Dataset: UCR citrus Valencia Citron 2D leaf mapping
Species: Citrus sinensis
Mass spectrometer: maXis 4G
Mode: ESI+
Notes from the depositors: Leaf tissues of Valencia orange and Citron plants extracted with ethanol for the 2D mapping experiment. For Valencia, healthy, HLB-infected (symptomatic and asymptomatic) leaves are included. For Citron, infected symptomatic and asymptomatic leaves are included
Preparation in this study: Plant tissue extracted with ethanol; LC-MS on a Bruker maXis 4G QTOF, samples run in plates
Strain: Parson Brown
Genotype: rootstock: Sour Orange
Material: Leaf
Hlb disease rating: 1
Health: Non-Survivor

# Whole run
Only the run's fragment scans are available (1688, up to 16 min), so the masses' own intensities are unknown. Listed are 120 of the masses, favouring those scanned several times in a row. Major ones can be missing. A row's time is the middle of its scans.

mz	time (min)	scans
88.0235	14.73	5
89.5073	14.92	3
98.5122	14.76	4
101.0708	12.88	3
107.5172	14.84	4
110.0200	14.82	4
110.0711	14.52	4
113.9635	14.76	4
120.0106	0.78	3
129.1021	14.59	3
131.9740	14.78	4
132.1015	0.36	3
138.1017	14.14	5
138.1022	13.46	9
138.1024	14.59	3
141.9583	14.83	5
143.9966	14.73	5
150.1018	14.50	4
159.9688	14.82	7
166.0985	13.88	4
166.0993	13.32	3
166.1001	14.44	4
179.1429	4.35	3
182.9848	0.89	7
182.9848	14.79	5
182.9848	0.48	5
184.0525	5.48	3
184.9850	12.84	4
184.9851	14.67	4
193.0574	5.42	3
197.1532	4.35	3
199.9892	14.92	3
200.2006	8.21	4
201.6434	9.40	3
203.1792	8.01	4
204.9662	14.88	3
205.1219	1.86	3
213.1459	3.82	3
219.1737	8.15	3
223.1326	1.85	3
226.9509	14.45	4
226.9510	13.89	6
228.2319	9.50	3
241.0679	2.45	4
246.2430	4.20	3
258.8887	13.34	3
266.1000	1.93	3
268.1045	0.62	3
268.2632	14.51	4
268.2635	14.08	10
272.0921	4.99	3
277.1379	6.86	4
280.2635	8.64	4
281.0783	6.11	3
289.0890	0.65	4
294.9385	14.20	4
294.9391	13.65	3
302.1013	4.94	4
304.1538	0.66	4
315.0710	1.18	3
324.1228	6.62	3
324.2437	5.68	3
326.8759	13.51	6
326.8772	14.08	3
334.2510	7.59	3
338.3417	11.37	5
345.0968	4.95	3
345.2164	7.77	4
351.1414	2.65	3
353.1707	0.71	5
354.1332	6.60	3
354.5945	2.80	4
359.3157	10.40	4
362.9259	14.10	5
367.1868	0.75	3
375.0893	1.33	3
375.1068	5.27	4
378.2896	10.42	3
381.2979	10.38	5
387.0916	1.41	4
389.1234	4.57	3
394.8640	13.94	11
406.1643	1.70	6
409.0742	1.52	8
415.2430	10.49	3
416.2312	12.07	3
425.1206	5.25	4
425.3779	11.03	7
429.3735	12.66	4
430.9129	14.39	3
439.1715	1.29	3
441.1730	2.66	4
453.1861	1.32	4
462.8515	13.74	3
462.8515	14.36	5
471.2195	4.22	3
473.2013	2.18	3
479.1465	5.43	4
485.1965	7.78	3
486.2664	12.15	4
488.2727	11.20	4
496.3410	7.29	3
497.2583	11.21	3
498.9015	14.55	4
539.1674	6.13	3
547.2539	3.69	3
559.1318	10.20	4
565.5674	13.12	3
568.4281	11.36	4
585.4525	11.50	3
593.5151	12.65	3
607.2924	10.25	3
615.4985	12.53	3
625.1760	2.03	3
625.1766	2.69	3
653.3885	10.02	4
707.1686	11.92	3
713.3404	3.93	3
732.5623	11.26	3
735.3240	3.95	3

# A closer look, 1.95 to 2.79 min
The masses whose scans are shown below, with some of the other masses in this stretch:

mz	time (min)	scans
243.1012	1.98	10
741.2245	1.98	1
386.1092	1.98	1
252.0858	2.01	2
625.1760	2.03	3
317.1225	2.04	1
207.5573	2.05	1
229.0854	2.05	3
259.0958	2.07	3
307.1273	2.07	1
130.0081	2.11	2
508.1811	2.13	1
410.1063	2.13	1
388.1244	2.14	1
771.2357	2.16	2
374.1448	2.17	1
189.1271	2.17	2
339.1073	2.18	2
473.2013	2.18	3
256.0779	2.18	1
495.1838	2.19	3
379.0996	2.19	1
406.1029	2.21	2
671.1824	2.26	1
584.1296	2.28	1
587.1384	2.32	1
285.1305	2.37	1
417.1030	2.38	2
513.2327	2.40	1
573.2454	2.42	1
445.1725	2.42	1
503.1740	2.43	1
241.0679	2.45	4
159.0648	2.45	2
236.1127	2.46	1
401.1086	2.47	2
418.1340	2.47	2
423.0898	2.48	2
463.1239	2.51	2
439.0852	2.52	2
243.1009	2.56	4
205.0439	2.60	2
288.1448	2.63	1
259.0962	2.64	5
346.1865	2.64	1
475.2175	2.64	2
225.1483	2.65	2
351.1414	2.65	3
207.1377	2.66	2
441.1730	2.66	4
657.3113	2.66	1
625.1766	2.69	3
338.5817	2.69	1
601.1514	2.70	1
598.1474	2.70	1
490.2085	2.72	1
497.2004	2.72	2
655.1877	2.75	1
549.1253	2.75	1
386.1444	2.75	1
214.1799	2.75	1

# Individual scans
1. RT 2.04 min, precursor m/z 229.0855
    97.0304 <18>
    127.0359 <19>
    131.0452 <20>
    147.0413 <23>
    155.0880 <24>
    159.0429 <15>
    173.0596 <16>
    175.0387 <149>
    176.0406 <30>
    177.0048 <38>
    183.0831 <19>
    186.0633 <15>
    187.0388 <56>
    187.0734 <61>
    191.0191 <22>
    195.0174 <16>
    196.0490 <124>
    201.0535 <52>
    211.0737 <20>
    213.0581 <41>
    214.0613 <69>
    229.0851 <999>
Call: C14H13O3+; most likely C14H12O3 as [M+H]+. No structure assigned. This scan alone may not settle the call. Confidence 0.91.
Candidates for C14H12O3 [M+H]+, with the chance of each:
- Seselin, CC1(C)C=Cc2c(ccc3ccc(=O)oc23)O1: 0.17
- Xanthyletin, CC1(C)C=Cc2cc3ccc(=O)oc3cc2O1: 0.10
- other: 0.73
Peak assignments:
- 159.0429 = C10H7O2+ loss of C4H6O
- 173.0596 = C11H9O2+ loss of C3H4O
- 175.0387 = C10H7O3+ loss of C4H6
- 187.0388 = C11H7O3+ loss of C3H6
- 187.0734 = C12H11O2+ loss of C2H2O
- 201.0535 = C12H9O3+ loss of C2H4
- 211.0737 = C14H11O2+ loss of H2O
- 229.0851 = precursor

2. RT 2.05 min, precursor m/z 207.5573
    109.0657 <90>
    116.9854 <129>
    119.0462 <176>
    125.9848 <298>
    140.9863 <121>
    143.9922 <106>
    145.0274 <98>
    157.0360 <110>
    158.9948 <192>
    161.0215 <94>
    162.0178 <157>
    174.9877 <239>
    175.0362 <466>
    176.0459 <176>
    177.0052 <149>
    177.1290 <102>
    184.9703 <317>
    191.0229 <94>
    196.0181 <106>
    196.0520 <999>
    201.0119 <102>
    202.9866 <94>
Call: Formula: undetermined. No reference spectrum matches.

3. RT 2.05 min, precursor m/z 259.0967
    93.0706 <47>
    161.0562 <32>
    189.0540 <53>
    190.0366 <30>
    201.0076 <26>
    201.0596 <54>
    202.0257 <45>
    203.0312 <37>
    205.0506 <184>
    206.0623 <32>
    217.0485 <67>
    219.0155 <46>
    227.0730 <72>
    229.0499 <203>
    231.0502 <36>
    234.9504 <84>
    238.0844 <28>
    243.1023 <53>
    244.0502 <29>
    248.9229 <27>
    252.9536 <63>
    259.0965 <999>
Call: Composition C15H15O4+; not identified further.

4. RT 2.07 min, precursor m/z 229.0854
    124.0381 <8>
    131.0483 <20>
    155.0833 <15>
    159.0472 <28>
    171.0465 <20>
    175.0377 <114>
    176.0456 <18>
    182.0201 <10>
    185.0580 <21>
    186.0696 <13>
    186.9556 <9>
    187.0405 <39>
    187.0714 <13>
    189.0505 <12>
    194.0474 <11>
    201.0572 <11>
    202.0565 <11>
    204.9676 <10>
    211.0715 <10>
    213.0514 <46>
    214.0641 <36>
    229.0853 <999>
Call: C14H13O3+; most likely C14H12O3 as [M+H]+. No structure assigned. This scan alone may not settle the call. Confidence 0.80.
Candidates for C14H12O3 [M+H]+, with the chance of each:
- Seselin, CC1(C)C=Cc2c(ccc3ccc(=O)oc23)O1: 0.08
- angenomalin, C=C(C)C1Cc2c(ccc3ccc(=O)oc23)O1: 0.07
- other: 0.85
Peak assignments:
- 131.0483 = C9H7O+ loss of C5H6O2
- 175.0377 = C10H7O3+ loss of C4H6
- 185.0580 = C12H9O2+ loss of C2H4O
- 187.0405 = C11H7O3+ loss of C3H6
- 229.0853 = precursor

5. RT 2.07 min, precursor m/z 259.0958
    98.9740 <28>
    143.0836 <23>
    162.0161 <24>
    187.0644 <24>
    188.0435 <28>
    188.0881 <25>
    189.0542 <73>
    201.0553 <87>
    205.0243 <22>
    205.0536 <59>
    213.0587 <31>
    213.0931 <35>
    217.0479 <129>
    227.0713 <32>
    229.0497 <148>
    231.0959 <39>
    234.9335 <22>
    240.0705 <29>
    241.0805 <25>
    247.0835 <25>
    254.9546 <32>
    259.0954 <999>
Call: C15H15O4+; most likely C15H14O4 as [M+H]+. No structure assigned.

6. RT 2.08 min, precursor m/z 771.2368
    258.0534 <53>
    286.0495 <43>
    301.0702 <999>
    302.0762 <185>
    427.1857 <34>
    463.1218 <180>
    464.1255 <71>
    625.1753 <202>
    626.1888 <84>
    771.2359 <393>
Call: C34H43O20+; most likely C34H42O20 as [M+H]+. No structure assigned. Confidence 0.82.
Peak assignments:
- 301.0702 = C16H13O6+
- 463.1218 = C22H23O11+
- 625.1753 = C28H33O16+
- 771.2359 = precursor

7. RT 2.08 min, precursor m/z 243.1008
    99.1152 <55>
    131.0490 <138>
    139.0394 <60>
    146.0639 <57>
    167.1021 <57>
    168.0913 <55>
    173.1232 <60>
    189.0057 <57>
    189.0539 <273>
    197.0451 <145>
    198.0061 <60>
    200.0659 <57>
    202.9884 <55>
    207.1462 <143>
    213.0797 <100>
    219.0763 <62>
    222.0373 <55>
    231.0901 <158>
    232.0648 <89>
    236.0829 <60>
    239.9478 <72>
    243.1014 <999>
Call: Composition C15H15O3+; not identified further. This scan alone may not settle the call.

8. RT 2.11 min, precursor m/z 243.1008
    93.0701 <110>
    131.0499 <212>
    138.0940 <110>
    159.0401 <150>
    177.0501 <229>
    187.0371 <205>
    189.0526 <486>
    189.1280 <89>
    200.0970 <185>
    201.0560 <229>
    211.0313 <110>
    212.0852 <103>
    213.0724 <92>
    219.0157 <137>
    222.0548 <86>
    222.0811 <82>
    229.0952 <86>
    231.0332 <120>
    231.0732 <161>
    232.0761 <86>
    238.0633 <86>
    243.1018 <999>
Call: Best ion formula, uncertain: C15H15O3+.

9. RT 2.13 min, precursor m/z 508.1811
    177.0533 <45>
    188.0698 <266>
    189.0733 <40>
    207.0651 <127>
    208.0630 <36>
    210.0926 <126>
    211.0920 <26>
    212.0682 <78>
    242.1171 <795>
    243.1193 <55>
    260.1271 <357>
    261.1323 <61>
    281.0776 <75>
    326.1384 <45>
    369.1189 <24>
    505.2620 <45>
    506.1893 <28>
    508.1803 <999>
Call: C24H30NO11+; most likely C24H29NO11 as [M+H]+. No structure assigned. Confidence 0.90.
Peak assignments:
- 177.0533 = C10H9O3+
- 188.0698 = C11H10NO2+
- 207.0651 = C11H11O4+
- 210.0926 = C14H12NO+
- 242.1171 = C15H16NO2+
- 260.1271 = C15H18NO3+
- 326.1384 = C19H20NO4+
- 508.1803 = precursor

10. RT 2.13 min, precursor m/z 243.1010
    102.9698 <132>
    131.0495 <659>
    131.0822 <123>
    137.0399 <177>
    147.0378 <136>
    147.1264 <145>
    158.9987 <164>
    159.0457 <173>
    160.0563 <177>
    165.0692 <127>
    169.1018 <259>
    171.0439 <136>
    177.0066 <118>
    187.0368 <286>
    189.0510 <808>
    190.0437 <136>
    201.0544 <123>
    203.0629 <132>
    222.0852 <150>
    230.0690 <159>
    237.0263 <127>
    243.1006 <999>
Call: Best ion formula, uncertain: C15H15O3+. Some main peaks are unassigned, so the spectrum may be mixed.

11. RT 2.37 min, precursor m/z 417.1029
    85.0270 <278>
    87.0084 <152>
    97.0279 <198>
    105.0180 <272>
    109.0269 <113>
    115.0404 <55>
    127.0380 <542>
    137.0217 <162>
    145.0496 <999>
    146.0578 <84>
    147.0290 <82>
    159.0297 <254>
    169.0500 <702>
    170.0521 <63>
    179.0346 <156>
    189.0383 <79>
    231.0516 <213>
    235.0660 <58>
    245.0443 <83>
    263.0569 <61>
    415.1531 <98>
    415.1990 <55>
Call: C17H21O12+; most likely C17H20O12 as [M+H]+. No structure assigned. Confidence 0.97.
Peak assignments:
- 85.0270 = C4H5O2+
- 87.0084 = C3H3O3+
- 97.0279 = C5H5O2+
- 105.0180 = C3H5O4+
- 109.0269 = C6H5O2+
- 127.0380 = C6H7O3+
- 137.0217 = C7H5O3+
- 145.0496 = C6H9O4+
- 147.0290 = C5H7O5+
- 159.0297 = C6H7O5+
- 169.0500 = C8H9O4+
- 179.0346 = C9H7O4+
- 189.0383 = C7H9O6+
- 231.0516 = C9H11O7+
- 263.0569 = C13H11O6+

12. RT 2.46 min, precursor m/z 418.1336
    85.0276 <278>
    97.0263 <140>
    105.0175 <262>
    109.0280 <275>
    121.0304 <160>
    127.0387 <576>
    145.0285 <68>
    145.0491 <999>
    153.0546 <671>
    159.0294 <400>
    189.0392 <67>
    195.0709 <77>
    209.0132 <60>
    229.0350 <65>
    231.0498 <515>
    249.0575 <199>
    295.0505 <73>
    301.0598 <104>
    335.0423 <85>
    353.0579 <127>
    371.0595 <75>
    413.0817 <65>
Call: C17H24NO11+; most likely C17H20O11 as [M+NH4]+. No structure assigned. Confidence 0.95.
Candidates for C17H20O11 [M+NH4]+, with the chance of each:
- COC(=O)c1ccccc1OC1OC(COC(=O)CC(=O)O)C(O)C(O)C1O (in silico): 0.11
- other: 0.89
Peak assignments:
- 85.0276 = C4H5O2+
- 105.0175 = C3H5O4+
- 109.0280 = C6H5O2+
- 127.0387 = C6H7O3+
- 145.0285 = C9H5O2+
- 145.0491 = C6H9O4+
- 153.0546 = C8H9O3+
- 159.0294 = C6H7O5+
- 189.0392 = C7H9O6+
- 229.0350 = C9H9O7+
- 231.0498 = C9H11O7+

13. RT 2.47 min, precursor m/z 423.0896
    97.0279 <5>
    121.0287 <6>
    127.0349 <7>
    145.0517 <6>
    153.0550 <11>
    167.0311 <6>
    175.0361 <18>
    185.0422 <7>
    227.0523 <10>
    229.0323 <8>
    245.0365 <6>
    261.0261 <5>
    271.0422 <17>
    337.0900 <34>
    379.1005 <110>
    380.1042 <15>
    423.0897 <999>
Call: Comes out with scan 12, and the two masses fit one molecule, C17H20O11, as [M+NH4]+ there and [M+Na]+ here. So this ion is probably C17H20NaO11+.
Candidates for C17H20O11 [M+Na]+, with the chance of each:
- COC(=O)c1ccccc1OC1OC(COC(=O)CC(=O)O)C(O)C(O)C1O (in silico): 0.21
- other: 0.79
Peak assignments:
- 97.0279 = C5H5O2+
- 121.0287 = C7H5O2+
- 153.0550 = C8H9O3+
- 167.0311 = C6H8NaO4+
- 175.0361 = C8H8NaO3+
- 185.0422 = C6H10NaO5+
- 227.0523 = C8H12NaO6+
- 261.0261 = C9H9O9+
- 337.0900 = C14H18NaO8+ loss of C3H2O3
- 379.1005 = C16H20NaO9+ loss of CO2
- 423.0897 = precursor

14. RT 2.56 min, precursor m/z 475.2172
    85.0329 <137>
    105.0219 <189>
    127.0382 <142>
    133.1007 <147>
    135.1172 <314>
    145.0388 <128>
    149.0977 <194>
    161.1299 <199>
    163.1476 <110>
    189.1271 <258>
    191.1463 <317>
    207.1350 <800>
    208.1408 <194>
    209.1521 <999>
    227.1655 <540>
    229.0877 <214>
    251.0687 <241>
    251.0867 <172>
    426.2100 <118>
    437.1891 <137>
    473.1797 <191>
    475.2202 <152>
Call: Composition C22H35O11+; not identified further. Confidence 0.92.
Peak assignments:
- 127.0382 = C6H7O3+
- 133.1007 = C10H13+
- 135.1172 = C10H15+
- 163.1476 = C12H19+
- 189.1271 = C13H17O+
- 209.1521 = C13H21O2+
- 227.1655 = C13H23O3+
- 229.0877 = C14H13O3+
- 251.0687 = C16H11O3+
- 251.0867 = C20H11+
- 475.2202 = precursor

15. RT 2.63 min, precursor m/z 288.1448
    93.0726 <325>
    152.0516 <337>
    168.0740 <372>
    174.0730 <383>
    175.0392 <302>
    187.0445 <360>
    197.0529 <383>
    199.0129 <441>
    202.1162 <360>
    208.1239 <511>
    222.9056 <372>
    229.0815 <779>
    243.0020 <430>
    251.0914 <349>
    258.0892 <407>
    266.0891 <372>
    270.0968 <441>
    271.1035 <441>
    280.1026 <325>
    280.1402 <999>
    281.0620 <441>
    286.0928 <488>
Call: Best ion formula, uncertain: C13H22NO6+. This spectrum alone may not be enough to confirm it. Some main peaks are unassigned, so the spectrum may be mixed.

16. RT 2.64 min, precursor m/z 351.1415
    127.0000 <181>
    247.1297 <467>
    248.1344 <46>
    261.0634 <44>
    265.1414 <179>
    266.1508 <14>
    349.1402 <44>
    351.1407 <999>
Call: C16H24NaO7+; most likely C16H24O7 as [M+Na]+. No structure assigned. Confidence 0.88.
Peak assignments:
- 127.0000 = C3H4NaO4+
- 247.1297 = C13H20NaO3+
- 265.1414 = C13H22NaO4+ loss of C3H2O3
- 351.1407 = precursor

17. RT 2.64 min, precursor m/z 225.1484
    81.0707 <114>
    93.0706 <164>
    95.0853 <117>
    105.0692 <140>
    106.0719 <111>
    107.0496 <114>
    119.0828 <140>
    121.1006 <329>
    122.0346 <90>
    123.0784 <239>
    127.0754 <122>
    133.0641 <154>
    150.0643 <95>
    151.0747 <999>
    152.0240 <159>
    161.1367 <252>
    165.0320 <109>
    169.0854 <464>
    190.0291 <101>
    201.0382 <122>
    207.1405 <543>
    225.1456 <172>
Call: Composition C13H21O3+; not identified further. This scan alone may not settle the call. Confidence 0.97.
Candidates for C13H20O3 [M+H]+, with the chance of each:
- CCC(=O)C(C)C1=C(C)C(=O)C(C)C(C)O1: 0.18
- Cadopherone A, CCC(C)C1=C2C(=O)OC(C)C(C)C2CO1: 0.03
- CC(C)(C)CC12CC(=O)OC(=O)C1C2(C)C: 0.03
- other: 0.76
Peak assignments:
- 81.0707 = C6H9+
- 93.0706 = C7H9+
- 95.0853 = C7H11+
- 105.0692 = C8H9+
- 107.0496 = C7H7O+
- 121.1006 = C9H13+
- 127.0754 = C7H11O2+ loss of C6H10O
- 151.0747 = C9H11O2+ loss of C4H10O
- 169.0854 = C9H13O3+ loss of C4H8
- 225.1456 = precursor

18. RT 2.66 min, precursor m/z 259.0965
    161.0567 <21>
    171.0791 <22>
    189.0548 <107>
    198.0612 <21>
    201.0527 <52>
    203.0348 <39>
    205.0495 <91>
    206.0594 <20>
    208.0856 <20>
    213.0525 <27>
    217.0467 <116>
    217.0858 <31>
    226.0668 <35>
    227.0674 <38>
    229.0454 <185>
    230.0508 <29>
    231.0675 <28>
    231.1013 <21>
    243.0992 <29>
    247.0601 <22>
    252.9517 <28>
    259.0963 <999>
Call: Composition C15H15O4+; not identified further.

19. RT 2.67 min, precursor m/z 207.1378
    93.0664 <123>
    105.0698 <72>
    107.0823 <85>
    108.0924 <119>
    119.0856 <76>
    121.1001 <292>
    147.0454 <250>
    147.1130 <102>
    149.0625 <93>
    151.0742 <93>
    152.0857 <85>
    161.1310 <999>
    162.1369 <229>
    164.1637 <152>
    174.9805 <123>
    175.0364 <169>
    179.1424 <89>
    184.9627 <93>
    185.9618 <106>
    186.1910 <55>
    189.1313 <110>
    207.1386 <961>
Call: Composition C13H19O2+; not identified further. This scan alone may not settle the call. Confidence 0.98.
Peak assignments:
- 105.0698 = C8H9+
- 119.0856 = C9H11+ loss of C4H8O2
- 121.1001 = C9H13+ loss of C4H6O2
- 151.0742 = C9H11O2+ loss of C4H8
- 161.1310 = C12H17+ loss of CH2O2
- 179.1424 = C12H19O+ loss of CO
- 207.1386 = precursor

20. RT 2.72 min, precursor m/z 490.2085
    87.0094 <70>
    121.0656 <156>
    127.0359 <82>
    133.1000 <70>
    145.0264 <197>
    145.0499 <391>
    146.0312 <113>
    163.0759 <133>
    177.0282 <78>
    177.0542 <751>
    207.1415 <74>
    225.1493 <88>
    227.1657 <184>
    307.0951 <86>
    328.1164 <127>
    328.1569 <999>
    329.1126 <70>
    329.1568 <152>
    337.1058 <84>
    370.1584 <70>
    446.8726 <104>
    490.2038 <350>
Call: C25H32NO9+; most likely C25H31NO9 as [M+H]+. No structure assigned. This scan alone may not settle the call. Confidence 0.92.
Peak assignments:
- 121.0656 = C8H9O+
- 133.1000 = C10H13+
- 145.0499 = C6H9O4+
- 163.0759 = C10H11O2+
- 177.0542 = C10H9O3+
- 225.1493 = C13H21O3+
- 227.1657 = C13H23O3+
- 328.1164 = C18H18NO5+
- 328.1569 = C19H22NO4+
- 329.1568 = C16H25O7+
- 490.2038 = precursor

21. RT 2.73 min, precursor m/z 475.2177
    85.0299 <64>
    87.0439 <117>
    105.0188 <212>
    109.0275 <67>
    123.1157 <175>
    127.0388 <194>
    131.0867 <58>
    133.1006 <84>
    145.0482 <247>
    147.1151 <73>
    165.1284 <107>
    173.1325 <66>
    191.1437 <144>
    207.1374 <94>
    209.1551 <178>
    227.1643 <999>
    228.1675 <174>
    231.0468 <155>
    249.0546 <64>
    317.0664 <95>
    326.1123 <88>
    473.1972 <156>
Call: C22H35O11+; most likely C22H34O11 as [M+H]+. No structure assigned. Confidence 0.84.
Peak assignments:
- 87.0439 = C4H7O2+
- 105.0188 = C3H5O4+
- 109.0275 = C6H5O2+
- 123.1157 = C9H15+
- 127.0388 = C6H7O3+
- 131.0867 = C10H11+
- 133.1006 = C10H13+
- 145.0482 = C6H9O4+
- 165.1284 = C11H17O+
- 173.1325 = C13H17+
- 191.1437 = C13H19O+
- 207.1374 = C13H19O2+
- 209.1551 = C13H21O2+
- 227.1643 = C13H23O3+
- 249.0546 = C16H9O3+

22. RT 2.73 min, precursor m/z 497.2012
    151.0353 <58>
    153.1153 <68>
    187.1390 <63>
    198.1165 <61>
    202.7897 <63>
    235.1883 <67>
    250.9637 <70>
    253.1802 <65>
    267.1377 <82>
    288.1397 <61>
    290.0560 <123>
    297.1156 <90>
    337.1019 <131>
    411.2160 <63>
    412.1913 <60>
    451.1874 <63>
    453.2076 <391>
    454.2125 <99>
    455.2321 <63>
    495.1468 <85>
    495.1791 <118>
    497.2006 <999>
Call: Appears at about the same time as scan 21, and the two masses fit one molecule, C22H34O11, as [M+H]+ there and [M+Na]+ here. The ion is then C22H34NaO11+.

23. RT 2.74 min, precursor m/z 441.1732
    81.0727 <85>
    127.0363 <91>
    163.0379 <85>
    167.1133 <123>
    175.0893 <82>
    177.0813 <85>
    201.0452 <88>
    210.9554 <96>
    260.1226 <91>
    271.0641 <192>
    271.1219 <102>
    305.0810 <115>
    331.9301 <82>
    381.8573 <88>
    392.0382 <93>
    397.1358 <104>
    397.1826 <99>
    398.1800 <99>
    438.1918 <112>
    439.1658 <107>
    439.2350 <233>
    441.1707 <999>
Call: Best ion formula, uncertain: C19H30NaO10+. This scan alone may not settle the call.

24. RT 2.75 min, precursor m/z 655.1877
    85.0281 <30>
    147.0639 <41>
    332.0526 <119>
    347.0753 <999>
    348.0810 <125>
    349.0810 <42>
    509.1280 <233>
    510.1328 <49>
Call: Composition C29H35O17+; not identified further. Confidence 1.00. Class: Flavonoids.
Peak assignments:
- 147.0639 = C6H11O4+
- 347.0753 = C17H15O8+
- 509.1280 = C23H25O13+

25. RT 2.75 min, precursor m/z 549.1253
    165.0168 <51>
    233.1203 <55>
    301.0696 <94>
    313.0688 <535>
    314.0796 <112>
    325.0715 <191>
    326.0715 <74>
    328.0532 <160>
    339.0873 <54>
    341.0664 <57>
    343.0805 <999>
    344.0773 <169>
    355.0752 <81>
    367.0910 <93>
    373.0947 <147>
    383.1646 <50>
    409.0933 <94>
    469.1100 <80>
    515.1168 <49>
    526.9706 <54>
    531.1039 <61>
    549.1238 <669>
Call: Composition C25H25O14+; not identified further. Confidence 0.96.
Peak assignments:
- 165.0168 = C8H5O4+
- 301.0696 = C16H13O6+
- 313.0688 = C17H13O6+
- 325.0715 = C18H13O6+
- 339.0873 = C19H15O6+
- 341.0664 = C18H13O7+
- 343.0805 = C18H15O7+
- 409.0933 = C22H17O8+
- 469.1100 = C24H21O10+ loss of CH4O4
- 549.1238 = precursor

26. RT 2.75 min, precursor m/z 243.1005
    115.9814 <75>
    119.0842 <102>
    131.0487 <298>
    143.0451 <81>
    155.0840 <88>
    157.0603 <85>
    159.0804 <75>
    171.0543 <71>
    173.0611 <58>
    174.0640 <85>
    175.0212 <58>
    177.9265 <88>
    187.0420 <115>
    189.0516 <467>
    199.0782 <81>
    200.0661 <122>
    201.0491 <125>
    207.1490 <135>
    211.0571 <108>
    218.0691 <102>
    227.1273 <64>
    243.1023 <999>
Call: Best ion formula, uncertain: C15H15O3+.

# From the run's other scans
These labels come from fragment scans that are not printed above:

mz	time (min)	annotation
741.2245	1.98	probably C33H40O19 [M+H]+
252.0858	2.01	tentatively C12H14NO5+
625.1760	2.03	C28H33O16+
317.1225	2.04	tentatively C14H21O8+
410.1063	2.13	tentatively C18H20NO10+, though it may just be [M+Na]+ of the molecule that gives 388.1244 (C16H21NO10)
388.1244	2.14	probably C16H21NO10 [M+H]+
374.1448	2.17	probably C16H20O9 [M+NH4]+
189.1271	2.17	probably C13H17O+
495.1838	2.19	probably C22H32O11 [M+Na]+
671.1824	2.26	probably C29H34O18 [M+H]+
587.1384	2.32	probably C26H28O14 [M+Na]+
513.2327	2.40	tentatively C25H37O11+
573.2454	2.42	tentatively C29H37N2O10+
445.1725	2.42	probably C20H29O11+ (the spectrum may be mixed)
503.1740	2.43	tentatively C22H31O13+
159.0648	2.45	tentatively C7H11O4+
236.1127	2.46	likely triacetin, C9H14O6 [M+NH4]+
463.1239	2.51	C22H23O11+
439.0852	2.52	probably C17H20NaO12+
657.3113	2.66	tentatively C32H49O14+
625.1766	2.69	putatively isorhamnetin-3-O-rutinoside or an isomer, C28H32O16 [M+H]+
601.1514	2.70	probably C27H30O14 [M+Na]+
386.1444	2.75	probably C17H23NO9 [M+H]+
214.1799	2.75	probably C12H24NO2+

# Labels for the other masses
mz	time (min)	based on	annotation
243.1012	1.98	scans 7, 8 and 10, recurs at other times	probably C15H15O3+ (perhaps background, or a peak's tail)
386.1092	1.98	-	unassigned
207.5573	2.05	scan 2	unassigned
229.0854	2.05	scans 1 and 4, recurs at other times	probably C14H12O3 [M+H]+ (perhaps background, or a peak's tail)
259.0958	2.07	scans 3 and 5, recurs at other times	probably C15H14O4 [M+H]+ (perhaps background, or a peak's tail)
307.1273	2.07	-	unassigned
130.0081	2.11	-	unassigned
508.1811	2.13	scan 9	probably C24H29NO11 [M+H]+
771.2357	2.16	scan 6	probably C34H42O20 [M+H]+
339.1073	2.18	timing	probably [M+H-H2O]+ of the molecule that gives 374.1448 (C16H20O9)
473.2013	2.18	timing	probably [M+H]+ of the molecule that gives 495.1838 (C22H32O11)
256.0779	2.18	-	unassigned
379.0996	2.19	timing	probably [M+Na]+ of the molecule that gives 374.1448 (C16H20O9)
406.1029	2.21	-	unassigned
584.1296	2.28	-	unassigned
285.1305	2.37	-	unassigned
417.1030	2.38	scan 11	probably C17H20O12 [M+H]+
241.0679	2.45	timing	probably [M+Na]+ of the molecule that gives 236.1127 (likely triacetin)
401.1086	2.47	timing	probably [M+H]+ of the molecule that gives 418.1340 (C17H20O11)
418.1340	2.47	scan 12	probably C17H20O11 [M+NH4]+
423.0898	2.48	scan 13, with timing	probably [M+Na]+ of the molecule that gives 418.1340 (C17H20O11)
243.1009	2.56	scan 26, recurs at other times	tentatively C15H15O3+ (perhaps background, or a peak's tail)
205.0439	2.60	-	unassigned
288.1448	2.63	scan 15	tentatively C13H22NO6+ (the spectrum may be mixed)
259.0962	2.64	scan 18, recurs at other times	probably C15H15O4+ (perhaps background, or a peak's tail)
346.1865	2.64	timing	probably [M+NH4]+ of the molecule that gives 351.1414 (C16H24O7)
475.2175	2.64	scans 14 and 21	probably C22H34O11 [M+H]+
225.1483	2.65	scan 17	probably C13H21O3+
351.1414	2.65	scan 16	probably C16H24O7 [M+Na]+
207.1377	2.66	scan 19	probably C13H19O2+
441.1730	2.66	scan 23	tentatively C19H30NaO10+
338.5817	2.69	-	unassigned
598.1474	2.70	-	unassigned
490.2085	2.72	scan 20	probably C25H31NO9 [M+H]+
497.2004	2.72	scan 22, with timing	probably [M+Na]+ of the molecule that gives 475.2175 (C22H34O11)
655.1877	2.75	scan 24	C29H35O17+
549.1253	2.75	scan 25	C25H25O14+

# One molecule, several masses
- At 2.17 min, 3 masses probably come from one molecule, C16H20O9: 374.1448 [M+NH4]+, 379.0996 [M+Na]+ and 339.1073 [M+H-H2O]+.
- At 2.19 min, 2 masses probably come from one molecule, C22H32O11: 495.1838 [M+Na]+ and 473.2013 [M+H]+.
- At 2.46 min, 2 masses probably come from one molecule, likely triacetin (C9H14O6): 236.1127 [M+NH4]+ and 241.0679 [M+Na]+.
- At 2.47 min, 3 masses probably come from one molecule, C17H20O11: 418.1340 [M+NH4]+, 401.1086 [M+H]+ and 423.0898 [M+Na]+.
- At 2.64 min, 2 masses probably come from one molecule, C22H34O11: 475.2175 [M+H]+ and 497.2004 [M+Na]+.
- At 2.65 min, 2 masses probably come from one molecule, C16H24O7: 351.1414 [M+Na]+ and 346.1865 [M+NH4]+.